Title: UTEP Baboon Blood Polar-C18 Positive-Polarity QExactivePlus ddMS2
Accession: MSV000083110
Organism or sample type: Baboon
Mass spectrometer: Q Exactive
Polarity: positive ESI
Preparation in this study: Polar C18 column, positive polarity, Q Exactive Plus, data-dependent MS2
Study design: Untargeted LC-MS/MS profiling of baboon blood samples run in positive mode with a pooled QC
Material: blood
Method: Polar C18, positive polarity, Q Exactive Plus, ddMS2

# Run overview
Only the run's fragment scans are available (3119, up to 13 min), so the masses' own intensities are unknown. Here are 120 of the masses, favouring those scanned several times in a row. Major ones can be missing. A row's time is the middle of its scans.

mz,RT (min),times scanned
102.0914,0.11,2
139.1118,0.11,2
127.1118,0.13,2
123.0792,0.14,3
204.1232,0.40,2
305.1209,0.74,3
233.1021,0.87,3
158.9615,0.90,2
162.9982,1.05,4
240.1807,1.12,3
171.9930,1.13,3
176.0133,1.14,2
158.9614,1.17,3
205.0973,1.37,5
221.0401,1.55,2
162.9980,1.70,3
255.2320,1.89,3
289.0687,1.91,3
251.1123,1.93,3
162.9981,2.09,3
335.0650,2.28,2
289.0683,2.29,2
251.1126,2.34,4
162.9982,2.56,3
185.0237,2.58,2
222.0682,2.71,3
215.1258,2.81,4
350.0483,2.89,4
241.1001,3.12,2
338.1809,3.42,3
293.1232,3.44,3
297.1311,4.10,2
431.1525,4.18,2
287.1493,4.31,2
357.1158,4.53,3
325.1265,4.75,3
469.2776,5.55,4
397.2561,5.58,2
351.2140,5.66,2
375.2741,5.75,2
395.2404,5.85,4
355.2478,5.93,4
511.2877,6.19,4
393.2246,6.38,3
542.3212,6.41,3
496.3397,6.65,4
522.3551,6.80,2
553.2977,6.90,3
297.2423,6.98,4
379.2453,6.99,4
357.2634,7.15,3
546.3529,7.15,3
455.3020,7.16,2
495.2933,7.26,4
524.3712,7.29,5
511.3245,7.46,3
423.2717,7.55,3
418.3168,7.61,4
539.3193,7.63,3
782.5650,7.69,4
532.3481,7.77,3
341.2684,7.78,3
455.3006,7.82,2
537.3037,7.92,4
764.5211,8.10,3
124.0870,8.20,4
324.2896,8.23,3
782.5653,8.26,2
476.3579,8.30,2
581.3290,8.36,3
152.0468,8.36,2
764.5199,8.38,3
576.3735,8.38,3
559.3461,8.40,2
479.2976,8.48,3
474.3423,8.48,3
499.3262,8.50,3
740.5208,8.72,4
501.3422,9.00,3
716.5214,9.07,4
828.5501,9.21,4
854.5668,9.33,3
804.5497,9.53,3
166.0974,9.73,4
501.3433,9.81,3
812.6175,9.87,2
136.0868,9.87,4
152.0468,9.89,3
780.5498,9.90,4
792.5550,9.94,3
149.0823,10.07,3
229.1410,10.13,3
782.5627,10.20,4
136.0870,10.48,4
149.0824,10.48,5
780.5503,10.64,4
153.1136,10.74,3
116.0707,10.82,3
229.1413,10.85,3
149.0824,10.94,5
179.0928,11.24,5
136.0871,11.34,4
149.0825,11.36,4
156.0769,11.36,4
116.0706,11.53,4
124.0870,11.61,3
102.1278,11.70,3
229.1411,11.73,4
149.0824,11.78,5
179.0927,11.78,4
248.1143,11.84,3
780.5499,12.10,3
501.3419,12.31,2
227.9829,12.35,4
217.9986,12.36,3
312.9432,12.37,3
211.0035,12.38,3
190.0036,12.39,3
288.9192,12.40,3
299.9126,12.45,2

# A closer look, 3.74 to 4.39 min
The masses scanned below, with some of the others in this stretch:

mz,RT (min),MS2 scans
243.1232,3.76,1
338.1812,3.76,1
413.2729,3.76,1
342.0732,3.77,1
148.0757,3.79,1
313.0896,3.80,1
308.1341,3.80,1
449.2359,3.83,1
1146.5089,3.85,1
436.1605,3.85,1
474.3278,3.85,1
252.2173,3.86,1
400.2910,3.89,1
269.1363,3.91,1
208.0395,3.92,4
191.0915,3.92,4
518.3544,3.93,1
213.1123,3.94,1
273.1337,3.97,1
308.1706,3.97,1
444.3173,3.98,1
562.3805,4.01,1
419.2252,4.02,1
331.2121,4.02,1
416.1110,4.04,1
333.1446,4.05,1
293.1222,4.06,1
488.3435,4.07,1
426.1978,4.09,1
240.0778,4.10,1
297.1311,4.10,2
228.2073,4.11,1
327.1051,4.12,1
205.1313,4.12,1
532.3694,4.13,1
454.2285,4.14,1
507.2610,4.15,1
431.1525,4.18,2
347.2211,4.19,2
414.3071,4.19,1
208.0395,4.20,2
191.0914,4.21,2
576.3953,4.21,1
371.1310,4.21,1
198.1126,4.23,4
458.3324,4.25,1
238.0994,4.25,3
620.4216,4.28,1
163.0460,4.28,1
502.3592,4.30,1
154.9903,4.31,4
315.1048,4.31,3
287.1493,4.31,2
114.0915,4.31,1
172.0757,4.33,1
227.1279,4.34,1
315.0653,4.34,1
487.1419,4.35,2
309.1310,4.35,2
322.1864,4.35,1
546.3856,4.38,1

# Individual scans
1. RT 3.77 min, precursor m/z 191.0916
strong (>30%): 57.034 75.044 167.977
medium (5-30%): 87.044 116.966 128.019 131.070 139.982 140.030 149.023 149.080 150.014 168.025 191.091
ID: Likely formula C8H14O5 ([M+H]+, ion C8H15O5+). Confidence 0.78.
Annotated peaks:
- 57.034 = C3H5O+ (loss of C5H10O4)
- 75.044 = C3H7O2+ (loss of C5H8O3)
- 87.044 = C4H7O2+ (loss of C4H8O3)
- 131.070 = C6H11O3+ (loss of C2H4O2)
- 149.080 = C6H13O4+ (loss of C2H2O)
- 191.091 = C8H15O5+ (precursor)

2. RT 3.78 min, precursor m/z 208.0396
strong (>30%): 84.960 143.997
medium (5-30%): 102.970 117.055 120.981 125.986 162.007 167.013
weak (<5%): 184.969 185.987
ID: Likely calcium adduct ion: CaC7H10N3O2+. Confidence 0.63.

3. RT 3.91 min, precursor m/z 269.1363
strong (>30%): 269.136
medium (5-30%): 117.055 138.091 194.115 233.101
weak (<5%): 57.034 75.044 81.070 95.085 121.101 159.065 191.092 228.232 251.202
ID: Likely formula C12H22O5 ([M+Na]+, ion C12H22NaO5+). This ion alone may not settle the call. Confidence 0.80.
Annotated peaks:
- 57.034 = C3H5O+
- 75.044 = C3H7O2+ (loss of C9H15NaO3)
- 81.070 = C6H9+ (loss of C6H13NaO5)
- 95.085 = C7H11+ (loss of C5H11NaO5)
- 117.055 = C5H9O3+ (loss of C7H13NaO2)
- 121.101 = C9H13+
- 159.065 = C7H11O4+ (loss of C5H11NaO)
- 191.092 = C8H15O5+ (loss of C4H7Na)
- 269.136 = C12H22NaO5+ (precursor)

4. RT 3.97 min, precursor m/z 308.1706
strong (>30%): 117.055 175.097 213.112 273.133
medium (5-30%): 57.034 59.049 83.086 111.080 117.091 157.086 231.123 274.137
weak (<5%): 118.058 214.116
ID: Tentative composition C13H26NO7+.
Annotated peaks:
- 57.034 = C3H5O+
- 59.049 = C3H7O+
- 83.086 = C6H11+
- 111.080 = C7H11O+ (loss of C6H15NO6)
- 117.055 = C5H9O3+ (loss of C8H17NO4)
- 117.091 = C6H13O2+ (loss of C7H13NO5)
- 157.086 = C8H13O3+ (loss of C5H13NO4)
- 175.097 = C8H15O4+ (loss of C5H11NO3)
- 213.112 = C11H17O4+
- 231.123 = C11H19O5+ (loss of C2H7NO2)
- 273.133 = C13H21O6+ (loss of H2O + NH3)

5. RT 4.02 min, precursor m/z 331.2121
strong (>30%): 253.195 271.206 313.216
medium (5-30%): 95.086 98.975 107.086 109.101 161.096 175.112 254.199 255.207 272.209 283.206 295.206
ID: Low-mass fragments fit 109.101 C8H13+, 107.086 C8H11+, 95.086 C7H11+.

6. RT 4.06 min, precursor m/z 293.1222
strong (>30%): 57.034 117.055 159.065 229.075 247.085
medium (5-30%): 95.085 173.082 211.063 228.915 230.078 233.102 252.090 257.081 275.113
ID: Likely formula C12H20O8 ([M+H]+, ion C12H21O8+). A better scan would help confirm this. Confidence 0.86.
Possible structures for C12H20O8 [M+H]+ (probability):
- [3-(2,3-diacetyloxypropoxy)-2-hydroxypropyl] acetate, CC(=O)OCC(O)COCC(COC(C)=O)OC(C)=O: 0.21
- CC(=O)OCC(COCC(CO)OC(C)=O)OC(C)=O: 0.12
- [2-(2,3-diacetyloxypropoxy)-3-hydroxypropyl] acetate, CC(=O)OCC(CO)OCC(COC(C)=O)OC(C)=O: 0.08
- not listed: 0.59
Annotated peaks:
- 57.034 = C3H5O+
- 95.085 = C7H11+ (loss of C5H10O8)
- 117.055 = C5H9O3+ (loss of C7H12O5)
- 159.065 = C7H11O4+ (loss of C5H10O4)
- 233.102 = C10H17O6+ (loss of C2H4O2)
- 275.113 = C12H19O7+ (loss of H2O)

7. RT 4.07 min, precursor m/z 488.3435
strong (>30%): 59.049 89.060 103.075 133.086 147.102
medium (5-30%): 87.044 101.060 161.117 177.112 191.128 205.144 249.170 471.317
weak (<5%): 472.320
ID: Likely formula C22H46O10 ([M+NH4]+, ion C22H50NO10+). Confidence 0.98. Likely class: Organooxygen compounds.
Possible structures for C22H46O10 [M+NH4]+ (probability):
- CCCOCCOCCOCCOCCOCCOCCOCCOCCOCCOC: 0.28
- COCCOCCOCCOCCOCCOCCOCCOCCOCCOC(C)C: 0.11
- not listed: 0.61
Annotated peaks:
- 59.049 = C3H7O+
- 87.044 = C4H7O2+
- 89.060 = C4H9O2+
- 101.060 = C5H9O2+
- 103.075 = C5H11O2+
- 133.086 = C6H13O3+
- 147.102 = C7H15O3+
- 161.117 = C8H17O3+
- 177.112 = C8H17O4+
- 191.128 = C9H19O4+
- 205.144 = C10H21O4+
- 249.170 = C12H25O5+
- 471.317 = C22H47O10+ (loss of NH3)

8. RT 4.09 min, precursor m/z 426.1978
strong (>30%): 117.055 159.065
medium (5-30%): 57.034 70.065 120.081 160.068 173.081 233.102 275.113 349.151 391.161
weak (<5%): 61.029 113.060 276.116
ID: Likely formula C17H28O11 ([M+NH4]+, ion C17H32NO11+). Confidence 0.97.
Annotated peaks:
- 57.034 = C3H5O+
- 61.029 = C2H5O2+
- 117.055 = C5H9O3+
- 159.065 = C7H11O4+
- 173.081 = C8H13O4+
- 233.102 = C10H17O6+ (loss of C7H15NO5)
- 275.113 = C12H19O7+ (loss of C5H13NO4)
- 349.151 = C15H25O9+ (loss of C2H7NO2)
- 391.161 = C17H27O10+ (loss of H2O + NH3)

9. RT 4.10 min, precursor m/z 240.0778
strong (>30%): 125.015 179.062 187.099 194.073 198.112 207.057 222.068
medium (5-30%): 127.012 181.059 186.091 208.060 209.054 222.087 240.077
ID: Tentative composition C12H15ClNO2+. Confidence 0.84.
Annotated peaks:
- 125.015 = C7H6Cl+ (loss of C5H9NO2)
- 179.062 = C11H12Cl+ (loss of CH3NO2)
- 186.091 = C12H12NO+
- 187.099 = C12H13NO+•
- 194.073 = C11H13ClN+ (loss of CH2O2)
- 222.068 = C12H13ClNO+ (loss of H2O)
- 240.077 = C12H15ClNO2+ (precursor)

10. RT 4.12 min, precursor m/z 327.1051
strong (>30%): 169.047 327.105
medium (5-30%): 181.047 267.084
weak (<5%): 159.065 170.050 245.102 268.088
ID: Likely formula C13H20O8 ([M+Na]+, ion C13H20NaO8+). Confidence 0.99. Likely class: Carboxylic acids and derivatives.
Possible structures for C13H20O8 [M+Na]+ (probability):
- CC(=O)OCC(COC(=O)CCCCC(=O)O)OC(C)=O (in silico): 0.08
- CC(=O)OCC(COC(C)=O)OC(=O)CCCCC(=O)O (in silico): 0.07
- not listed: 0.85
Annotated peaks:
- 159.065 = C7H11O4+ (loss of C6H9NaO4)
- 169.047 = C6H10NaO4+ (loss of C7H10O4)
- 181.047 = C7H10NaO4+ (loss of C6H10O4)
- 245.102 = C11H17O6+ (loss of C2H3NaO2)
- 267.084 = C11H16NaO6+ (loss of C2H4O2)
- 327.105 = C13H20NaO8+ (precursor)

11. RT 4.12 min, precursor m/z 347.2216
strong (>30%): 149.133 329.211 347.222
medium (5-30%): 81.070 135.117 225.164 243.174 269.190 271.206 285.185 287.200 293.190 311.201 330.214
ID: Likely formula C21H30O4 ([M+H]+, ion C21H31O4+). Confidence 0.71. Likely class: Steroids and steroid derivatives.
Possible structures (probability):
- Tetrahydrocortisone, CC12CCC(O)CC1CCC1C2C(=O)CC2(C)C1CCC2(O)C(=O)CO as [M+H-H2O]+: 0.19
- CC12CCCC=C1CCC1C2C(=O)CC2(C)C1CCC2(O)C(=O)CO as [M+H]+: 0.09
- 21-hydroxy-5beta-pregnane-3,11,20-trione, CC12CC(=O)C3C(CCC4CC(=O)CCC43C)C1CCC2C(=O)CO as [M+H]+: 0.06
- not listed: 0.66
Annotated peaks:
- 81.070 = C6H9+
- 135.117 = C10H15+
- 149.133 = C11H17+ (loss of C10H14O4)
- 225.164 = C17H21+ (loss of C4H10O4)
- 243.174 = C17H23O+ (loss of C4H8O3)
- 269.190 = C19H25O+ (loss of C2H6O3)
- 271.206 = C19H27O+ (loss of C2H4O3)
- 285.185 = C19H25O2+ (loss of C2H6O2)
- 287.200 = C19H27O2+ (loss of C2H4O2)
- 293.190 = C21H25O+ (loss of 3 H2O)
- 311.201 = C21H27O2+ (loss of 2 H2O)
- 329.211 = C21H29O3+ (loss of H2O)
- 347.222 = C21H31O4+ (precursor)

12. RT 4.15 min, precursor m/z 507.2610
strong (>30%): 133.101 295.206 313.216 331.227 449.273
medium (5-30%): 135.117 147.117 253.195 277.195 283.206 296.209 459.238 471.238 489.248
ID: Tentative composition C27H39O9+. A better scan would help confirm this. Confidence 0.73.
Possible structures (probability):
- Cortolone-3-glucuronide, CC12CC(OC3OC(C(=O)O)C(O)C(O)C3O)CCC1CCC1C2C(=O)CC2(C)C1CCC2(O)C(O)CO as [M+H-2H2O]+: 0.11
- CC12CCC(OC3OC(C(=O)O)C(O)C(O)C3O)CC1CCC1C2C(O)CC2(C)C1CCC2(O)C(=O)CO as [M+H-2H2O]+: 0.07
- CC12CC(=O)C3C(CCC4CC(OC5OC(C(=O)O)C(O)C(O)C5O)CCC43C)C1CCC2C(=O)CO as [M+H-H2O]+: 0.04
- CC12CC(=O)C3C(CCC4CC(O)CCC43C)C1CCC2C(=O)COC1OC(C(=O)O)C(O)C(O)C1O as [M+H-H2O]+: 0.03
- not listed: 0.75
Annotated peaks:
- 133.101 = C10H13+
- 135.117 = C10H15+
- 147.117 = C11H15+
- 253.195 = C19H25+
- 277.195 = C21H25+
- 283.206 = C20H27O+
- 295.206 = C21H27O+
- 313.216 = C21H29O2+ (loss of C6H10O7)
- 331.227 = C21H31O3+ (loss of C6H8O6)
- 459.238 = C26H35O7+ (loss of CH4O2)
- 471.238 = C27H35O7+ (loss of 2 H2O)
- 489.248 = C27H37O8+ (loss of H2O)

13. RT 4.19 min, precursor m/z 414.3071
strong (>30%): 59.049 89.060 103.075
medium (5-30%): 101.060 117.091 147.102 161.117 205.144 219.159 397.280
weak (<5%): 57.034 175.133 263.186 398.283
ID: Likely formula C19H40O8 ([M+NH4]+, ion C19H44NO8+). Confidence 0.95. Likely class: Organooxygen compounds.
Possible structures for C19H40O8 [M+NH4]+ (probability):
- CC(CO)OCC(C)OCC(C)OCC(C)OCC(C)OCCOCCO (in silico): 0.08
- CC(O)COC(C)COC(C)COC(C)COC(C)COCCOCCO (in silico): 0.03
- not listed: 0.89
Annotated peaks:
- 57.034 = C3H5O+
- 59.049 = C3H7O+
- 89.060 = C4H9O2+
- 101.060 = C5H9O2+
- 103.075 = C5H11O2+
- 117.091 = C6H13O2+
- 147.102 = C7H15O3+
- 161.117 = C8H17O3+
- 205.144 = C10H21O4+
- 219.159 = C11H23O4+
- 397.280 = C19H41O8+ (loss of NH3)

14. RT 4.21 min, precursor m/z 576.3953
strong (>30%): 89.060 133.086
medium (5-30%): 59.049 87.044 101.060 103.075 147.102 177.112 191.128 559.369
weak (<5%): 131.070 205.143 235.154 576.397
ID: Likely formula C26H54O12 ([M+NH4]+, ion C26H58NO12+). Confidence 0.97. Likely class: Organooxygen compounds.
Possible structures for C26H54O12 [M+NH4]+ (probability):
- COCCOCCOCCOCCOCCOCCOCCOCCOCCOCCOCCOC(C)C: 0.21
- CCCOCCOCCOCCOCCOCCOCCOCCOCCOCCOCCOCCOC: 0.09
- CCCOCCOCCOCCOCC(COCCOCCOCCOC)OCCOCCOCCOC: 0.04
- not listed: 0.66
Annotated peaks:
- 59.049 = C3H7O+
- 87.044 = C4H7O2+
- 89.060 = C4H9O2+
- 101.060 = C5H9O2+
- 103.075 = C5H11O2+
- 133.086 = C6H13O3+
- 147.102 = C7H15O3+
- 177.112 = C8H17O4+
- 191.128 = C9H19O4+
- 205.143 = C10H21O4+
- 559.369 = C26H55O12+ (loss of NH3)
- 576.397 = C26H58NO12+ (precursor)

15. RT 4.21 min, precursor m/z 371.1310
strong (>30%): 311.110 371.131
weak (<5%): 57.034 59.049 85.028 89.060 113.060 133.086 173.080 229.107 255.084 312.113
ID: Likely formula C15H24O9 ([M+Na]+, ion C15H24NaO9+). Confidence 0.96.
Annotated peaks:
- 85.028 = C4H5O2+
- 89.060 = C4H9O2+
- 113.060 = C6H9O2+
- 229.107 = C11H17O5+ (loss of C4H7NaO4)
- 255.084 = C10H16NaO6+ (loss of C5H8O3)
- 311.110 = C13H20NaO7+ (loss of C2H4O2)
- 371.131 = C15H24NaO9+ (precursor)

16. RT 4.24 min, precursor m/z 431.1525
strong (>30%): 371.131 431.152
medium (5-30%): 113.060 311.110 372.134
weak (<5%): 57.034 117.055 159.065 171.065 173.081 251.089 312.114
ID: Likely formula C17H28O11 ([M+Na]+, ion C17H28NaO11+). Confidence 0.97.
Possible structures for C17H28O11 [M+Na]+ (probability):
- CC(=O)OCC(COCC(CO)OCC(COC(C)=O)OC(C)=O)OC(C)=O: 0.20
- CC(=O)OCC(COCC(O)COCC(COC(C)=O)OC(C)=O)OC(C)=O (in silico): 0.13
- CC(=O)OCC(COCC(CO)OC(C)=O)OCC(COC(C)=O)OC(C)=O: 0.09
- not listed: 0.58
Annotated peaks:
- 57.034 = C3H5O+
- 113.060 = C6H9O2+
- 117.055 = C5H9O3+
- 159.065 = C7H11O4+
- 171.065 = C8H11O4+
- 173.081 = C8H13O4+
- 311.110 = C13H20NaO7+ (loss of C4H8O4)
- 371.131 = C15H24NaO9+ (loss of C2H4O2)
- 431.152 = C17H28NaO11+ (precursor)

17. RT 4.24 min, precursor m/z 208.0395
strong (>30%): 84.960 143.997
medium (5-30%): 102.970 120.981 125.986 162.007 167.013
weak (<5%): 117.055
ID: Likely calcium adduct ion: CaC7H10N3O2+. Confidence 0.63.

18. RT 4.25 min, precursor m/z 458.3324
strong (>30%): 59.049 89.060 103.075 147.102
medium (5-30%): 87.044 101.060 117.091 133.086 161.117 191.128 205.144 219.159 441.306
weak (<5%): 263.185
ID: Likely formula C21H44O9 ([M+NH4]+, ion C21H48NO9+). Confidence 0.95. Likely class: Organooxygen compounds.
Possible structures for C21H44O9 [M+NH4]+ (probability):
- CCCCOCCOCCOCCOCCOCCOCCOCCOCCOC: 0.17
- not listed: 0.83
Annotated peaks:
- 59.049 = C3H7O+
- 87.044 = C4H7O2+
- 89.060 = C4H9O2+
- 101.060 = C5H9O2+
- 103.075 = C5H11O2+
- 117.091 = C6H13O2+
- 133.086 = C6H13O3+
- 147.102 = C7H15O3+
- 161.117 = C8H17O3+
- 191.128 = C9H19O4+
- 205.144 = C10H21O4+
- 219.159 = C11H23O4+
- 441.306 = C21H45O9+ (loss of NH3)

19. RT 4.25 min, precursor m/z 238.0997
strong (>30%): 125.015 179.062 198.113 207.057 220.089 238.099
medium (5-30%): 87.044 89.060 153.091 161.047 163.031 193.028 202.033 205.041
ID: Likely Ketamine, CNC1(c2ccccc2Cl)CCCCC1=O (C13H16ClNO, [M+H]+). Confidence 0.81. Likely class: Benzene and substituted derivatives.
Possible structures for C13H16ClNO [M+H]+ (probability):
- Ketamine, CNC1(c2ccccc2Cl)CCCCC1=O: 0.81
- 1-(2-Chloro-N-methylbenzimidoyl)cyclopentanol, CN=C(c1ccccc1Cl)C1(O)CCCC1: 0.05
- 1-(2-chlorophenyl)-2-methyliminocyclohexan-1-ol, CN=C1CCCCC1(O)c1ccccc1Cl: 0.04
- not listed: 0.10
Annotated peaks:
- 125.015 = C7H6Cl+ chlorobenzyl
- 163.031 = C10H8Cl+ (loss of C3H9NO)
- 179.062 = C11H12Cl+ (loss of C2H5NO)
- 207.057 = C12H12ClO+ (loss of CH5N)
- 220.089 = C13H15ClN+ (loss of H2O)
- 238.099 = C13H17ClNO+ (precursor)

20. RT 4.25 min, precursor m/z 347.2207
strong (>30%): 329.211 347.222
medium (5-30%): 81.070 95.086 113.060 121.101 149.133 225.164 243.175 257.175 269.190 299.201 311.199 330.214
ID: The ion is C21H31O4+. Confidence 1.00. Likely class: Steroids and steroid derivatives.
Annotated peaks:
- 81.070 = C6H9+
- 95.086 = C7H11+
- 113.060 = C6H9O2+
- 121.101 = C9H13+
- 149.133 = C11H17+ (loss of C10H14O4)
- 225.164 = C17H21+ (loss of C4H10O4)
- 243.175 = C17H23O+ (loss of C4H8O3)
- 257.175 = C14H25O4+ (loss of C7H6)
- 269.190 = C19H25O+ (loss of C2H6O3)
- 299.201 = C20H27O2+ (loss of CH4O2)
- 329.211 = C21H29O3+ (loss of H2O)
- 347.222 = C21H31O4+ (precursor)

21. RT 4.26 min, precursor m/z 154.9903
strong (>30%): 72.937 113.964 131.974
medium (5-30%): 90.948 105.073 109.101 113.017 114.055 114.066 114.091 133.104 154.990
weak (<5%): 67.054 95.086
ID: Likely iron adduct ion: FeC4H7N2O+. Confidence 0.93.

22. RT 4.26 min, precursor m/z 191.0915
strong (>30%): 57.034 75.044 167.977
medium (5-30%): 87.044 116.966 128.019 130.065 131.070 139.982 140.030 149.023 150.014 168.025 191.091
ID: Likely formula C8H14O5 ([M+H]+, ion C8H15O5+). Confidence 0.78.
Annotated peaks:
- 57.034 = C3H5O+ (loss of C5H10O4)
- 75.044 = C3H7O2+ (loss of C5H8O3)
- 87.044 = C4H7O2+ (loss of C4H8O3)
- 131.070 = C6H11O3+ (loss of C2H4O2)
- 191.091 = C8H15O5+ (precursor)

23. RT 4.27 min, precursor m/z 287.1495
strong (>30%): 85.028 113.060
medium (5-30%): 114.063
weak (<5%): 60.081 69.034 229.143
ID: Tentatively C=C(C)C(=O)OCCOCCOCCOC(=O)C(=C)C or a related isomer (C14H22O6, [M+H]+). Confidence 0.51.
Possible structures for C14H22O6 [M+H]+ (probability):
- C=C(C)C(=O)OCCOCCOCCOC(=O)C(=C)C: 0.38
- not listed: 0.62
Annotated peaks:
- 69.034 = C4H5O+
- 85.028 = C4H5O2+
- 113.060 = C6H9O2+ (loss of C8H14O4)
- 229.143 = C12H21O4+ (loss of C2H2O2)

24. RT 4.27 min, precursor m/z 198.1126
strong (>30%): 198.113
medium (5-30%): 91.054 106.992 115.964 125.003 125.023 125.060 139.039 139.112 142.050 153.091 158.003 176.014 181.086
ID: Tentative composition C10H16NO3+. Confidence 0.76.
Annotated peaks:
- 91.054 = C7H7+ (loss of C3H9NO3)
- 125.023 = C6H5O3+ (loss of C4H11N)
- 125.060 = C7H9O2+ (loss of C3H7NO)
- 139.039 = C7H7O3+ (loss of C3H9N)
- 139.112 = C9H15O+ (loss of CHNO2)
- 142.050 = C6H8NO3+ (loss of C4H8)
- 153.091 = C9H13O2+ (loss of CH3NO)
- 181.086 = C10H13O3+ (loss of NH3)
- 198.113 = C10H16NO3+ (precursor)

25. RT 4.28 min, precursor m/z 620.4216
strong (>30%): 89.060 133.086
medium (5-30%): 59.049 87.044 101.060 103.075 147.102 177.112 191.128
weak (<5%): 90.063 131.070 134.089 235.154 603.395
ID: Likely formula C28H58O13 ([M+NH4]+, ion C28H62NO13+). Confidence 0.96. Likely class: Organooxygen compounds.
Annotated peaks:
- 59.049 = C3H7O+
- 87.044 = C4H7O2+
- 89.060 = C4H9O2+
- 101.060 = C5H9O2+
- 103.075 = C5H11O2+
- 133.086 = C6H13O3+
- 147.102 = C7H15O3+
- 177.112 = C8H17O4+
- 191.128 = C9H19O4+
- 235.154 = C11H23O5+

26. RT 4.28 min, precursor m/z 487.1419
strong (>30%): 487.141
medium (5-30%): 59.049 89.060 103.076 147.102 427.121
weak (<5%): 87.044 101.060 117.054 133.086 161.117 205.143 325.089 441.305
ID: Likely formula C19H28O13 ([M+Na]+, ion C19H28NaO13+). A better scan would help confirm this. Confidence 0.80.
Annotated peaks:
- 59.049 = C3H7O+
- 87.044 = C4H7O2+
- 89.060 = C4H9O2+
- 101.060 = C5H9O2+
- 103.076 = C5H11O2+
- 117.054 = C5H9O3+
- 133.086 = C6H13O3+
- 147.102 = C7H15O3+
- 161.117 = C8H17O3+
- 205.143 = C10H21O4+
- 325.089 = C13H18NaO8+ (loss of C6H10O5)
- 427.121 = C17H24NaO11+ (loss of C2H4O2)
- 487.141 = C19H28NaO13+ (precursor)

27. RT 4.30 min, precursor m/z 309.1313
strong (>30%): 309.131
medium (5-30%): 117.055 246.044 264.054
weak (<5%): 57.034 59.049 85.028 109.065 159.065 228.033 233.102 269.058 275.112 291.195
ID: Tentative composition C14H22NaO6+. This ion alone may not settle the call.

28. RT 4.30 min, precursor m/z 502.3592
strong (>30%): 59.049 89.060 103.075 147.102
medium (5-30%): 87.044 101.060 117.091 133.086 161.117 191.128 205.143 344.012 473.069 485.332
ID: Likely formula C23H48O10 ([M+NH4]+, ion C23H52NO10+). Confidence 0.96. Likely class: Organooxygen compounds.
Possible structures for C23H48O10 [M+NH4]+ (probability):
- CCCCOCCOCCOCCOCCOCCOCCOCCOCCOCCOC: 0.20
- not listed: 0.80
Annotated peaks:
- 59.049 = C3H7O+
- 87.044 = C4H7O2+
- 89.060 = C4H9O2+
- 101.060 = C5H9O2+
- 103.075 = C5H11O2+
- 117.091 = C6H13O2+
- 133.086 = C6H13O3+
- 147.102 = C7H15O3+
- 161.117 = C8H17O3+
- 191.128 = C9H19O4+
- 205.143 = C10H21O4+
- 485.332 = C23H49O10+ (loss of NH3)

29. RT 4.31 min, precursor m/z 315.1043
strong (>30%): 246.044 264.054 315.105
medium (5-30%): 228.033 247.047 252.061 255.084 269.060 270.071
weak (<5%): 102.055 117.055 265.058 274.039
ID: Tentative composition C12H20NaO8+. A better scan would help confirm this. Much of the strong signal is not assigned to this ion.

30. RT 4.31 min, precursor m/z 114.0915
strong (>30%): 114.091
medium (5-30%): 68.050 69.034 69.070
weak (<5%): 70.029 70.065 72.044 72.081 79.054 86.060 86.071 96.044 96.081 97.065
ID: The ion is C6H12NO+. Confidence 1.00.
Annotated peaks:
- 68.050 = C4H6N+ (loss of C2H6O)
- 69.034 = C4H5O+ (loss of C2H7N)
- 69.070 = C5H9+ (loss of CH3NO)
- 70.029 = C3H4NO+ (loss of C3H8)
- 70.065 = C4H8N+ (loss of C2H4O)
- 72.044 = C3H6NO+ (loss of C3H6)
- 72.081 = C4H10N+ (loss of C2H2O)
- 79.054 = C6H7+ (loss of H2O + NH3)
- 86.060 = C4H8NO+ (loss of C2H4)
- 96.081 = C6H10N+ (loss of H2O)
- 97.065 = C6H9O+ (loss of NH3)
- 114.091 = C6H12NO+ (precursor)

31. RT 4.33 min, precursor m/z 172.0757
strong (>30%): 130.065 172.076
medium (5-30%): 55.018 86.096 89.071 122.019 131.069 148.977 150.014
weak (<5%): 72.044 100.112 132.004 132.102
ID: The ion is C11H10NO+. Confidence 0.93.
Possible structures (probability):
- Indole-3-propionic acid, O=C(O)CCc1c[nH]c2ccccc12 as [M+H-H2O]+: 0.42
- 3-(1H-indol-3-yl)prop-1-en-1-one, O=C=CCc1c[nH]c2ccccc12 as [M+H]+: 0.04
- not listed: 0.54
Annotated peaks:
- 55.018 = C3H3O+ (loss of C8H7N)
- 72.044 = C3H6NO+ (loss of C8H4)
- 130.065 = C9H8N+ (loss of C2H2O)
- 172.076 = C11H10NO+ (precursor)

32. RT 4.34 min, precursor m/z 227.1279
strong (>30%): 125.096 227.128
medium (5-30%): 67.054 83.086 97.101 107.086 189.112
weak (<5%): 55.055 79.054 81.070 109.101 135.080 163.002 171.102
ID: The ion is C12H19O4+. Confidence 1.00.
Annotated peaks:
- 55.055 = C4H7+ (loss of C8H12O4)
- 67.054 = C5H7+ (loss of C7H12O4)
- 79.054 = C6H7+ (loss of C6H12O4)
- 81.070 = C6H9+ (loss of C6H10O4)
- 83.086 = C6H11+ (loss of C6H8O4)
- 97.101 = C7H13+ (loss of C5H6O4)
- 107.086 = C8H11+ (loss of C4H8O4)
- 109.101 = C8H13+ (loss of C4H6O4)
- 125.096 = C8H13O+ (loss of C4H6O3)
- 135.080 = C9H11O+ (loss of C3H8O3)
- 171.102 = C9H15O3+ (loss of C3H4O)
- 189.112 = C9H17O4+ (loss of C3H2)
- 227.128 = C12H19O4+ (precursor)

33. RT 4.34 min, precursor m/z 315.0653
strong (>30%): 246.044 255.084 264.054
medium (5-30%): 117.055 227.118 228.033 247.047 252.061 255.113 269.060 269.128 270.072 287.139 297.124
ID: Neutral losses: CH2O2 to 269.060. Low-mass fragments fit 117.055 C5H9O3+.

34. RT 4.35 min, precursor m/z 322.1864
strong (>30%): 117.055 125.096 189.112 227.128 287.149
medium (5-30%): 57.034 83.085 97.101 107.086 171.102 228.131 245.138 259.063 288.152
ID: Tentative composition C14H28NO7+.
Annotated peaks:
- 57.034 = C3H5O+
- 83.085 = C6H11+
- 97.101 = C7H13+
- 107.086 = C8H11+
- 117.055 = C5H9O3+
- 125.096 = C8H13O+ (loss of C6H15NO6)
- 171.102 = C9H15O3+ (loss of C5H13NO4)
- 189.112 = C9H17O4+ (loss of C5H11NO3)
- 227.128 = C12H19O4+
- 245.138 = C12H21O5+ (loss of C2H7NO2)
- 287.149 = C14H23O6+ (loss of H2O + NH3)

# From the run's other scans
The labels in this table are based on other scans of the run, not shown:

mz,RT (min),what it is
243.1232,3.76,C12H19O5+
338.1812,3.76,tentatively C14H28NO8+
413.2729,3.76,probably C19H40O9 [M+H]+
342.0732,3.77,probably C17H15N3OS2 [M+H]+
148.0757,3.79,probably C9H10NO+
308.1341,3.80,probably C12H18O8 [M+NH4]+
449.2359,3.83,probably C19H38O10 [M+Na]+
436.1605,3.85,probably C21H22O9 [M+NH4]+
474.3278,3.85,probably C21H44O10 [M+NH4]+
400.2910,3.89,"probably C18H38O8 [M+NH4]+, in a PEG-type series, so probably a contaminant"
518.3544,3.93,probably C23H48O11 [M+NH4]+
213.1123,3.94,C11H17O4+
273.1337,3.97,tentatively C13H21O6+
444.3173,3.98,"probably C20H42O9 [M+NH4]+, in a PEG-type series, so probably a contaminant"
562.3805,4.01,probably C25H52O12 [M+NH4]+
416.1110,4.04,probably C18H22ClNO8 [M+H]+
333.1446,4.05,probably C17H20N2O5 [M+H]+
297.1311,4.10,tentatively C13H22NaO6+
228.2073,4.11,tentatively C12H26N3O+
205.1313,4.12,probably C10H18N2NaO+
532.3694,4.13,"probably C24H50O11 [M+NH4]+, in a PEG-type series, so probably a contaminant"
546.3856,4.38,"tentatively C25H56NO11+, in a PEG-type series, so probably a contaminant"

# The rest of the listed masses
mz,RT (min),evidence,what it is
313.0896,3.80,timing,probably [M+Na]+ of the molecule that gives 308.1341 (C12H18O8)
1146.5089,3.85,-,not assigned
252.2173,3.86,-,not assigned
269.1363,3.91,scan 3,probably C12H22O5 [M+Na]+
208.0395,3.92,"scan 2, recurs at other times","probably a calcium adduct ion (perhaps background, or a peak's tail)"
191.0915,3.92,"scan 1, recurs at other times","probably C8H14O5 [M+H]+ (perhaps background, or a peak's tail)"
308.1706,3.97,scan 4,tentatively C13H26NO7+
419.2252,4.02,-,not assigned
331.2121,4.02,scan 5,not assigned
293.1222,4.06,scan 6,probably C12H20O8 [M+H]+
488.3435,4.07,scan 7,"probably C22H46O10 [M+NH4]+, in a PEG-type series, so probably a contaminant"
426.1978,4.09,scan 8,probably C17H28O11 [M+NH4]+
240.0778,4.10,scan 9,tentatively C12H15ClNO2+
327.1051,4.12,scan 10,probably C13H20O8 [M+Na]+
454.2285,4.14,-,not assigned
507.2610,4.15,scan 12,tentatively C27H39O9+
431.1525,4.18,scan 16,probably C17H28O11 [M+Na]+
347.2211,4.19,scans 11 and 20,probably C21H30O4 [M+H]+
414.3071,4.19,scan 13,"probably C19H40O8 [M+NH4]+, in a PEG-type series, so probably a contaminant"
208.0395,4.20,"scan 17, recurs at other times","probably a calcium adduct ion (perhaps background, or a peak's tail)"
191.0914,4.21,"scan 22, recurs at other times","probably C8H14O5 [M+H]+ (perhaps background, or a peak's tail)"
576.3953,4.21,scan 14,"probably C26H54O12 [M+NH4]+, in a PEG-type series, so probably a contaminant"
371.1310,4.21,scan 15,probably C15H24O9 [M+Na]+
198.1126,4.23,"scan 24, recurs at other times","tentatively C10H16NO3+ (perhaps background, or a peak's tail)"
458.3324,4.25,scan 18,"probably C21H44O9 [M+NH4]+, in a PEG-type series, so probably a contaminant"
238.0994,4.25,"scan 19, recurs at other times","likely Ketamine, C13H16ClNO [M+H]+ (perhaps background, or a peak's tail)"
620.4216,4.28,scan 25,"probably C28H58O13 [M+NH4]+, in a PEG-type series, so probably a contaminant"
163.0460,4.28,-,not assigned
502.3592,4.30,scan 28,"probably C23H48O10 [M+NH4]+, in a PEG-type series, so probably a contaminant"
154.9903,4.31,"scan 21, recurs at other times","probably an iron adduct ion (perhaps background, or a peak's tail)"
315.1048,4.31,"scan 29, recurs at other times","tentatively C12H20NaO8+ (the spectrum may be mixed) (perhaps background, or a peak's tail)"
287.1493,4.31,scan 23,"tentatively C=C(C)C(=O)OCCOCCOCCOC(=O)C(=C)C or an isomer, C14H22O6 [M+H]+, usually a lab contaminant"
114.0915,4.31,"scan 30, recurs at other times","C6H12NO+ (perhaps background, or a peak's tail)"
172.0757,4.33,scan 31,C11H10NO+
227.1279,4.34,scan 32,C12H19O4+
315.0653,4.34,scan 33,not assigned
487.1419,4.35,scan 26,probably C19H28O13 [M+Na]+
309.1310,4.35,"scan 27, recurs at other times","tentatively C14H22NaO6+ (perhaps background, or a peak's tail)"
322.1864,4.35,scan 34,tentatively C14H28NO7+

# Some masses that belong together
- At 3.80 min, 2 masses probably come from one molecule, C12H18O8: 308.1341 [M+NH4]+ and 313.0896 [M+Na]+.